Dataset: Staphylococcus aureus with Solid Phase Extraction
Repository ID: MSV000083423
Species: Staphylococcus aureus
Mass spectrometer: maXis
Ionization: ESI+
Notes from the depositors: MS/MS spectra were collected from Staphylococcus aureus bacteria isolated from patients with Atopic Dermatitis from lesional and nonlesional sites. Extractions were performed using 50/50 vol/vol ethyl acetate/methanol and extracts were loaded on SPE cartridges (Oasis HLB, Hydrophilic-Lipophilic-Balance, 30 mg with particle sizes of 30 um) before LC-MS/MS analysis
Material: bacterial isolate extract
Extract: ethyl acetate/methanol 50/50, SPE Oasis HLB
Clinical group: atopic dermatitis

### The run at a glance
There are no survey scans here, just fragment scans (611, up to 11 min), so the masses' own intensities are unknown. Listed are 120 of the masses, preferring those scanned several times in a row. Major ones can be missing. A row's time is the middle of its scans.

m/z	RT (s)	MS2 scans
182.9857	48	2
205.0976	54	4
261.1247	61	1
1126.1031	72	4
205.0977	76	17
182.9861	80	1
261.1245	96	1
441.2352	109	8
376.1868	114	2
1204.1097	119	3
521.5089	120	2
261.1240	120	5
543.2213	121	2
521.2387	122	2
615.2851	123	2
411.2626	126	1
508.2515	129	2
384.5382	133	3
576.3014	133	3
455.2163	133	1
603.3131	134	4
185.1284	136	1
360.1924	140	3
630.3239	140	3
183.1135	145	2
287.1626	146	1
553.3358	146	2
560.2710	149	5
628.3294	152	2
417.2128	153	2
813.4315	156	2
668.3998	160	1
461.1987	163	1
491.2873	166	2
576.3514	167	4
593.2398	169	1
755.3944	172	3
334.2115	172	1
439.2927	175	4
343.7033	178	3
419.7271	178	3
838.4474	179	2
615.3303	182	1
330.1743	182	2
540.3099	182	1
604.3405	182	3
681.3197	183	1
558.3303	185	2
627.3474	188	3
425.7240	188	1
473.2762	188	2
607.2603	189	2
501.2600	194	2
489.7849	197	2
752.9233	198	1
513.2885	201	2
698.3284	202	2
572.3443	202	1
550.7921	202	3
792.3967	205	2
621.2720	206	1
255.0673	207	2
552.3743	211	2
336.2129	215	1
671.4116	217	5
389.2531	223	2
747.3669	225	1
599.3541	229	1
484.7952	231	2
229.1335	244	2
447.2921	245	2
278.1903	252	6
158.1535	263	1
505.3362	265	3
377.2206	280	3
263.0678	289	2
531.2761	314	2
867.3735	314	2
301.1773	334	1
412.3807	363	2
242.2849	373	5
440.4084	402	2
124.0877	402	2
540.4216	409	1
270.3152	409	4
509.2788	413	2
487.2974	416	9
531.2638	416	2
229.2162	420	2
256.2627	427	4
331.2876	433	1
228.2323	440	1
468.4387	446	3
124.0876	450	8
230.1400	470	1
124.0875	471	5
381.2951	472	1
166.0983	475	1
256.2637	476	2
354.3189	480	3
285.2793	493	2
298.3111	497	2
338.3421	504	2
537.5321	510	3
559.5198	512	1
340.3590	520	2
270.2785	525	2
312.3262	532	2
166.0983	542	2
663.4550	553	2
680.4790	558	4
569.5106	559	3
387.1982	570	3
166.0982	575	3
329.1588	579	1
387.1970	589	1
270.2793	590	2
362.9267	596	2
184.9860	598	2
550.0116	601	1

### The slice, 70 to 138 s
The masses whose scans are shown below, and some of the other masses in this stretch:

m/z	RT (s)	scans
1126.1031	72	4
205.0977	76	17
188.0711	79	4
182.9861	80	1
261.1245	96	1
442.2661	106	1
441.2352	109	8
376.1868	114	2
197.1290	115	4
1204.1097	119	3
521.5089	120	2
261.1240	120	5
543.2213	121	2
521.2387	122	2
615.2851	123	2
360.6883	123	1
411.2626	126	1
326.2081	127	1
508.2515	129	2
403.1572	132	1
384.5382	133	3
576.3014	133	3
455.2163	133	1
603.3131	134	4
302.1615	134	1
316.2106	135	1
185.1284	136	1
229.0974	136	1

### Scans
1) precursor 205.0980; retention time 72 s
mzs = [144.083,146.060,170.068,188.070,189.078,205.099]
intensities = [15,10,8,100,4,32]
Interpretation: [M+H]+ of C11H12N2O2, probably Tryptophan, NC(Cc1c[nH]c2ccccc12)C(=O)O. Likely class: Indoles and derivatives.
Candidates for C11H12N2O2 [M+H]+, with the chance of each: Tryptophan, NC(Cc1c[nH]c2ccccc12)C(=O)O 0.81; something else 0.19
Peak assignments: 146.060: C9H8NO+ (C2H5NO lost); 188.070: C11H10NO2+ (NH3 lost); 205.099: C11H13N2O2+ precursor

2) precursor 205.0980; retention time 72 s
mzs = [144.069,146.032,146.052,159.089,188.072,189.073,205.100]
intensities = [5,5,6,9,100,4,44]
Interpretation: Composition C11H13N2O2+; not identified further. This scan alone may not settle the call.

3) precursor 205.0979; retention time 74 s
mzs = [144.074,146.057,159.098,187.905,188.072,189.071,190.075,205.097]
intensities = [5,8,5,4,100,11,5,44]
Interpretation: Likely formula C11H12N2O2 ([M+H]+, ion C11H13N2O2+). This scan alone may not settle the call.
Candidates for C11H12N2O2 [M+H]+, with the chance of each: 2-(1H-indol-3-ylmethylamino)acetic acid, O=C(O)CNCc1c[nH]c2ccccc12 0.12; Tryptophan, NC(Cc1c[nH]c2ccccc12)C(=O)O 0.12; Isotryptophan, NC(Cc1cc2ccccc2[nH]1)C(=O)O 0.07; something else 0.69
Peak assignments: 188.072: C11H10NO2+ (NH3 lost); 205.097: C11H13N2O2+ precursor

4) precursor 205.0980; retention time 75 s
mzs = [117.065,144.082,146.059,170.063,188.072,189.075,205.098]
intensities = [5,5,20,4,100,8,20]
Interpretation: Composition C11H13N2O2+; not identified further. This scan alone may not settle the call.

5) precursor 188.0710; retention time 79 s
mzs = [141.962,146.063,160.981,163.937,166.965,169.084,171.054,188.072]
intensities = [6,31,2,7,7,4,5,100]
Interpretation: Comes out with scan 1, and together they fit one molecule, C11H12N2O2, as [M+H]+ there and [M+H-NH3]+ here. So this ion is probably C11H10NO2+.

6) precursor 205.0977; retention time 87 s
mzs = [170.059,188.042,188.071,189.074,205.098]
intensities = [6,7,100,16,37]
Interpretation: [M+H]+ of C11H12N2O2, probably Tryptophan, NC(Cc1c[nH]c2ccccc12)C(=O)O. Likely class: Indoles and derivatives.
Candidates for C11H12N2O2 [M+H]+, with the chance of each: Tryptophan, NC(Cc1c[nH]c2ccccc12)C(=O)O 0.77; something else 0.23
Peak assignments: 170.059: C11H8NO+ (H2O + NH3 lost); 188.071: C11H10NO2+ (NH3 lost); 205.098: C11H13N2O2+ precursor

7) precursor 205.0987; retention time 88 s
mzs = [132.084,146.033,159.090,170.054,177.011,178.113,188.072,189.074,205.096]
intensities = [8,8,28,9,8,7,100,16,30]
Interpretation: Best ion formula, uncertain: C11H13N2O2+. This scan alone may not settle the call.

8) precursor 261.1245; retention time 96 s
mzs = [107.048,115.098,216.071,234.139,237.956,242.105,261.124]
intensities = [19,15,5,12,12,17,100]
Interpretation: [M+H]+ of C14H16N2O3; a weak lead is cyclo(tyrosyl-prolyl), O=C1NC(Cc2ccc(O)cc2)C(=O)N2CCCC12 or something close to it. This scan alone may not settle the call.
Peak assignments: 107.048: C7H7O+; 261.124: C14H17N2O3+ precursor

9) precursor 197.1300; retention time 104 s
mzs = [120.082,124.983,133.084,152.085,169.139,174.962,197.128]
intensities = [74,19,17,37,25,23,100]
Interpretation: Best ion formula, uncertain: C10H17N2O2+. This scan alone may not settle the call.

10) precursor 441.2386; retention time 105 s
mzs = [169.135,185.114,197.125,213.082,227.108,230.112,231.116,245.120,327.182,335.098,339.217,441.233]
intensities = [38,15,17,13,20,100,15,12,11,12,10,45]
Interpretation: Likely formula C20H32N4O7 ([M+H]+, ion C20H33N4O7+). This scan alone may not settle the call.
Candidates for C20H32N4O7 [M+H]+, with the chance of each: CC(C)C(NC(=O)C1CCCN1)C(=O)NC(CCC(=O)O)C(=O)N1CCCC1C(=O)O (in silico) 0.14; something else 0.86
Peak assignments: 169.135: C9H17N2O+; 197.125: C5H17N4O4+; 213.082: C4H13N4O6+; 227.108: C15H15O2+; 230.112: C9H16N3O4+; 441.233: C20H33N4O7+ precursor

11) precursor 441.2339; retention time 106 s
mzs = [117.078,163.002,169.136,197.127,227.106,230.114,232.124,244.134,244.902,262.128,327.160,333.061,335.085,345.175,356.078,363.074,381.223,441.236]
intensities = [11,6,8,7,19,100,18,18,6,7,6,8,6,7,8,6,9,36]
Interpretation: Likely formula C20H32N4O7 ([M+H]+, ion C20H33N4O7+). This scan alone may not settle the call.
Candidates for C20H32N4O7 [M+H]+, with the chance of each: CC(C)C(NC(=O)C1CCCN1)C(=O)NC(CCC(=O)O)C(=O)N1CCCC1C(=O)O (in silico) 0.14; something else 0.86
Peak assignments: 197.127: C10H17N2O2+; 227.106: C15H15O2+; 230.114: C9H16N3O4+; 244.134: C15H18NO2+; 262.128: C11H20NO6+; 345.175: C14H25N4O6+ (C6H8O lost); 441.236: C20H33N4O7+ precursor

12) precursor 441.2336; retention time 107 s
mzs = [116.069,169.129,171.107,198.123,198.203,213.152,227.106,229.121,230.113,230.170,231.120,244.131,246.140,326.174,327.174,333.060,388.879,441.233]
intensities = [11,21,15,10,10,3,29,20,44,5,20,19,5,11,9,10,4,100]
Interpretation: Likely formula C20H32N4O7 ([M+H]+, ion C20H33N4O7+). This scan alone may not settle the call.
Candidates for C20H32N4O7 [M+H]+, with the chance of each: CC(C)C(NC(=O)C1CCCN1)C(=O)NC(CCC(=O)O)C(=O)N1CCCC1C(=O)O (in silico) 0.14; something else 0.86
Peak assignments: 198.123: C9H16N3O2+; 227.106: C15H15O2+; 229.121: C15H17O2+; 230.113: C9H16N3O4+; 244.131: C15H18NO2+; 441.233: C20H33N4O7+ precursor

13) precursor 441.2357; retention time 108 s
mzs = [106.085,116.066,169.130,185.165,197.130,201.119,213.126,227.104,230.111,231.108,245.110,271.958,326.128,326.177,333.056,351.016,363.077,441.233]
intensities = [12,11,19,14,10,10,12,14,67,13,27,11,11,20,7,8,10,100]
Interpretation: Likely formula C20H32N4O7 ([M+H]+, ion C20H33N4O7+). This scan alone may not settle the call.
Candidates for C20H32N4O7 [M+H]+, with the chance of each: CC(C)C(NC(=O)C1CCCN1)C(=O)NC(CCC(=O)O)C(=O)N1CCCC1C(=O)O (in silico) 0.14; something else 0.86
Peak assignments: 106.085: C4H12NO2+; 185.165: C10H21N2O+; 197.130: C15H17+; 213.126: C15H17O+; 230.111: C9H16N3O4+; 231.108: C8H15N4O4+; 441.233: C20H33N4O7+ precursor

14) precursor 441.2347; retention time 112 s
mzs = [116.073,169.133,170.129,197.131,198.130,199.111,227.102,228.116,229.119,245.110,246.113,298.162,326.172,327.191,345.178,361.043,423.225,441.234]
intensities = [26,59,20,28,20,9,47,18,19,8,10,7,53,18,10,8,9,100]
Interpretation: Likely formula C20H32N4O7 ([M+H]+, ion C20H33N4O7+). This scan alone may not settle the call.
Peak assignments: 169.133: C9H17N2O+; 170.129: C8H16N3O+; 197.131: C15H17+; 199.111: C14H15O+; 227.102: C10H15N2O4+; 228.116: C6H18N3O6+; 246.113: C14H16NO3+; 327.191: C16H27N2O5+; 423.225: C20H31N4O6+ (H2O lost); 441.234: C20H33N4O7+ precursor

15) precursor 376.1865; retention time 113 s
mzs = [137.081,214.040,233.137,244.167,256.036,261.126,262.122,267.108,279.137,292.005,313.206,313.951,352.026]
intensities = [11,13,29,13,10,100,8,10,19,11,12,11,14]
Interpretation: [M+H]+ of C19H25N3O5; a weak lead is Pro-Tyr-Pro, O=C(NC(Cc1ccc(O)cc1)C(=O)N1CCCC1C(=O)O)C1CCCN1 or something close to it. This scan alone may not settle the call.
Peak assignments: 137.081: C5H13O4+; 233.137: C11H21O5+; 262.122: C18H16NO+

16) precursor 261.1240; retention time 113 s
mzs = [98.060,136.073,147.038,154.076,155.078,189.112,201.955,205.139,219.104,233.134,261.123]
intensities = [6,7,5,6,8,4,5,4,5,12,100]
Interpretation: Best ion formula, uncertain: C14H17N2O3+.

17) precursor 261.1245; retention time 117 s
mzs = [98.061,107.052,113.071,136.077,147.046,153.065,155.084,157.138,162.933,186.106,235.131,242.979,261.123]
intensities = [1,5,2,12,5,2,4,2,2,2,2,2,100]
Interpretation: [M+H]+ of C14H16N2O3; a weak lead is cyclo(tyrosyl-prolyl), O=C1NC(Cc2ccc(O)cc2)C(=O)N2CCCC12 or something close to it. Likely class: Carboxylic acids and derivatives.
Candidates for C14H16N2O3 [M+H]+, with the chance of each: cyclo(tyrosyl-prolyl), O=C1NC(Cc2ccc(O)cc2)C(=O)N2CCCC12 0.39; something else 0.61
Peak assignments: 98.061: C5H8NO+; 113.071: C5H9N2O+; 136.077: C8H10NO+; 153.065: C7H9N2O2+; 155.084: C12H11+; 261.123: C14H17N2O3+ precursor

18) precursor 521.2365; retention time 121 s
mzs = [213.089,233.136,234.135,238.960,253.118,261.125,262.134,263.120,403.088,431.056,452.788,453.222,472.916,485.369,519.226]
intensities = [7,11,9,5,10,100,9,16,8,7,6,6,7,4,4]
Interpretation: Comes out with scan 17, and together they fit one molecule, C14H16N2O3, as [M+H]+ there and [2M+H]+ here. The ion is then C28H33N4O6+.
Peak assignments: 213.089: C14H13O2+; 253.118: C12H17N2O4+; 262.134: C17H16N3+; 263.120: C17H15N2O+

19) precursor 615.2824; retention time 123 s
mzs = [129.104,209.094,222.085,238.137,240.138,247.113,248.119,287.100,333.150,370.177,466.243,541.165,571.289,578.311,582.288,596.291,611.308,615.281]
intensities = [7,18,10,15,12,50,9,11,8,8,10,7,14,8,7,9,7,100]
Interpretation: Likely formula C26H42N6O9S ([M+H]+, ion C26H43N6O9S+). This scan alone may not settle the call.
Candidates for C26H42N6O9S [M+H]+, with the chance of each: CSCCC(NC(=O)C1CCCN1C(=O)C(CCC(=O)O)NC(=O)C(CCCCN)NC(=O)C1CCC(=O)N1)C(=O)O (in silico) 0.16; something else 0.84
Peak assignments: 571.289: C25H43N6O7S+ (CO2 lost); 615.281: C26H43N6O9S+ precursor

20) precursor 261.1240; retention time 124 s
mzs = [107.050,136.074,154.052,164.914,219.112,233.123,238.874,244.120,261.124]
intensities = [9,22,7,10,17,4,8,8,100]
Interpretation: [M+H]+ of C14H16N2O3; a weak lead is cyclo(tyrosyl-prolyl), O=C1NC(Cc2ccc(O)cc2)C(=O)N2CCCC12 or something close to it.
Peak assignments: 107.050: C7H7O+; 136.074: C8H10NO+; 219.112: C12H15N2O2+ (C2H2O lost); 261.124: C14H17N2O3+ precursor

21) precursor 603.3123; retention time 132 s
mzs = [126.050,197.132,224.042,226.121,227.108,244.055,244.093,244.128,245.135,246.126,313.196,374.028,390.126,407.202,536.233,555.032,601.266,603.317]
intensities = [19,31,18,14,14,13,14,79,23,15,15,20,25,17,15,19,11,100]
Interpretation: [M+H]+ of C29H42N6O8; a weak lead is CC(C)C(N)C(=O)N1CCCC1C(=O)NC(Cc1ccc(O)cc1)C(=O)N1CCCC1C(=O)NC(CCC(N)=O)C(=O)O or something close to it. Likely class: Polypeptides. This scan alone may not settle the call.
Peak assignments: 197.132: C15H17+; 226.121: C15H16NO+; 244.055: C8H10N3O6+; 244.093: C9H14N3O5+; 244.128: C10H18N3O4+; 390.126: C18H20N3O7+; 603.317: C29H43N6O8+ precursor

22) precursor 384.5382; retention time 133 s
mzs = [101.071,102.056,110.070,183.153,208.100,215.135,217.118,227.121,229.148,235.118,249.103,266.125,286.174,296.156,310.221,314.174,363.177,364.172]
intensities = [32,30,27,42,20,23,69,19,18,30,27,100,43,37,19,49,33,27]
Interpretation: Small ions: 102.056 C4H8NO2+, 101.071 C4H9N2O+. No formula scored well. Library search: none.

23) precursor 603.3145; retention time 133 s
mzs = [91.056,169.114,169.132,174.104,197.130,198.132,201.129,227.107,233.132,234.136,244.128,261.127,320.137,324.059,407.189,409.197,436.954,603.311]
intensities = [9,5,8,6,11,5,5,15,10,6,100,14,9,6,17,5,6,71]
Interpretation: Best ion formula, uncertain: C29H43N6O8+.
Candidates for C29H42N6O8 [M+H]+, with the chance of each: CC(C)C(N)C(=O)N1CCCC1C(=O)NC(Cc1ccc(O)cc1)C(=O)N1CCCC1C(=O)NC(CCC(N)=O)C(=O)O 0.31; something else 0.69
Peak assignments: 197.130: C15H17+; 201.129: C14H17O+; 233.132: C18H17+; 234.136: C11H16N5O+; 244.128: C10H18N3O4+; 603.311: C29H43N6O8+ precursor

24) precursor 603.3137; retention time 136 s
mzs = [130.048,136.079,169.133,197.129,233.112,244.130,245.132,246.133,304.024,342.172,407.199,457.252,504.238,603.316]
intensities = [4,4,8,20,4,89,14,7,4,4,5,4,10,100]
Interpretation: Likely CC(C)C(N)C(=O)N1CCCC1C(=O)NC(Cc1ccc(O)cc1)C(=O)N1CCCC1C(=O)NC(CCC(N)=O)C(=O)O or a close isomer (C29H42N6O8, [M+H]+). Likely class: Polypeptides.
Peak assignments: 169.133: C9H17N2O+; 197.129: C10H17N2O2+; 342.172: C20H24NO4+; 603.316: C29H43N6O8+ precursor

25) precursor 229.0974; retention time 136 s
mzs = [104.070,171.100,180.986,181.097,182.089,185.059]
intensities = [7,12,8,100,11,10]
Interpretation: Likely formula C10H16N2O2S ([M+H]+, ion C10H17N2O2S+). This scan alone may not settle the call.
Candidates for C10H16N2O2S [M+H]+, with the chance of each: cyclo(methionylpropyl), CSCCC1NC(=O)C2CCCN2C1=O 0.31; CSCCc1ncc(C(C)C)n(O)c1=O 0.03; something else 0.66
Peak assignments: 104.070: C4H10NO2+; 181.097: C9H13N2O2+ (CH4S lost)

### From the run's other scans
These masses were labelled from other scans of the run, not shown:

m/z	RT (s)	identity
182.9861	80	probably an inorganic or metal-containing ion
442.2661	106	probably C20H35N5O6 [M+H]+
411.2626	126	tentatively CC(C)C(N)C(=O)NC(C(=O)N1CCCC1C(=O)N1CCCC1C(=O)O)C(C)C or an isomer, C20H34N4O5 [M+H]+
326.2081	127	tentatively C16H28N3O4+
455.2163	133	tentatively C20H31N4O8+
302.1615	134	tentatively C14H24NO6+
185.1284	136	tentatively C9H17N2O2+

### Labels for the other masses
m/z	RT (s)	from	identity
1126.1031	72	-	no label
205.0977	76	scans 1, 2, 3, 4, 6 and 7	likely Tryptophan, C11H12N2O2 [M+H]+
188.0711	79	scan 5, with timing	probably [M+H-NH3]+ of the molecule that gives 205.0977 (likely Tryptophan)
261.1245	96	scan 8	tentatively cyclo(tyrosyl-prolyl) or an isomer, C14H16N2O3 [M+H]+
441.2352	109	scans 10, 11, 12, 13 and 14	probably C20H32N4O7 [M+H]+
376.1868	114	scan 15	tentatively Pro-Tyr-Pro or an isomer, C19H25N3O5 [M+H]+
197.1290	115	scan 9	tentatively C10H17N2O2+
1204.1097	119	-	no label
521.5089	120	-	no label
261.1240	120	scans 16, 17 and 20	tentatively cyclo(tyrosyl-prolyl) or an isomer, C14H16N2O3 [M+H]+
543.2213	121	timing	probably [2M+Na]+ of the molecule that gives 261.1240 (tentatively cyclo(tyrosyl-prolyl) or an isomer)
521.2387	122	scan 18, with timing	probably [2M+H]+ of the molecule that gives 261.1240 (tentatively cyclo(tyrosyl-prolyl) or an isomer)
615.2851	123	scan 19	probably C26H42N6O9S [M+H]+
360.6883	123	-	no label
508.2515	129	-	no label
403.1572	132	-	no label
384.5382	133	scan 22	no label
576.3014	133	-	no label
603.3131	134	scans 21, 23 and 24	likely CC(C)C(N)C(=O)N1CCCC1C(=O)NC(Cc1ccc(O)cc1)C(=O)N1CCCC1C(=O)NC(CCC(N)=O)C(=O)O or an isomer, C29H42N6O8 [M+H]+
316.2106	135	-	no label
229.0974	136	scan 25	probably C10H16N2O2S [M+H]+

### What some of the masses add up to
- At 76 s, 2 masses probably come from one molecule, likely Tryptophan (C11H12N2O2): 205.0977 [M+H]+ and 188.0711 [M+H-NH3]+.
- At 120 s, 3 masses probably come from one molecule, tentatively cyclo(tyrosyl-prolyl) or an isomer (C14H16N2O3): 261.1240 [M+H]+, 521.2387 [2M+H]+ and 543.2213 [2M+Na]+.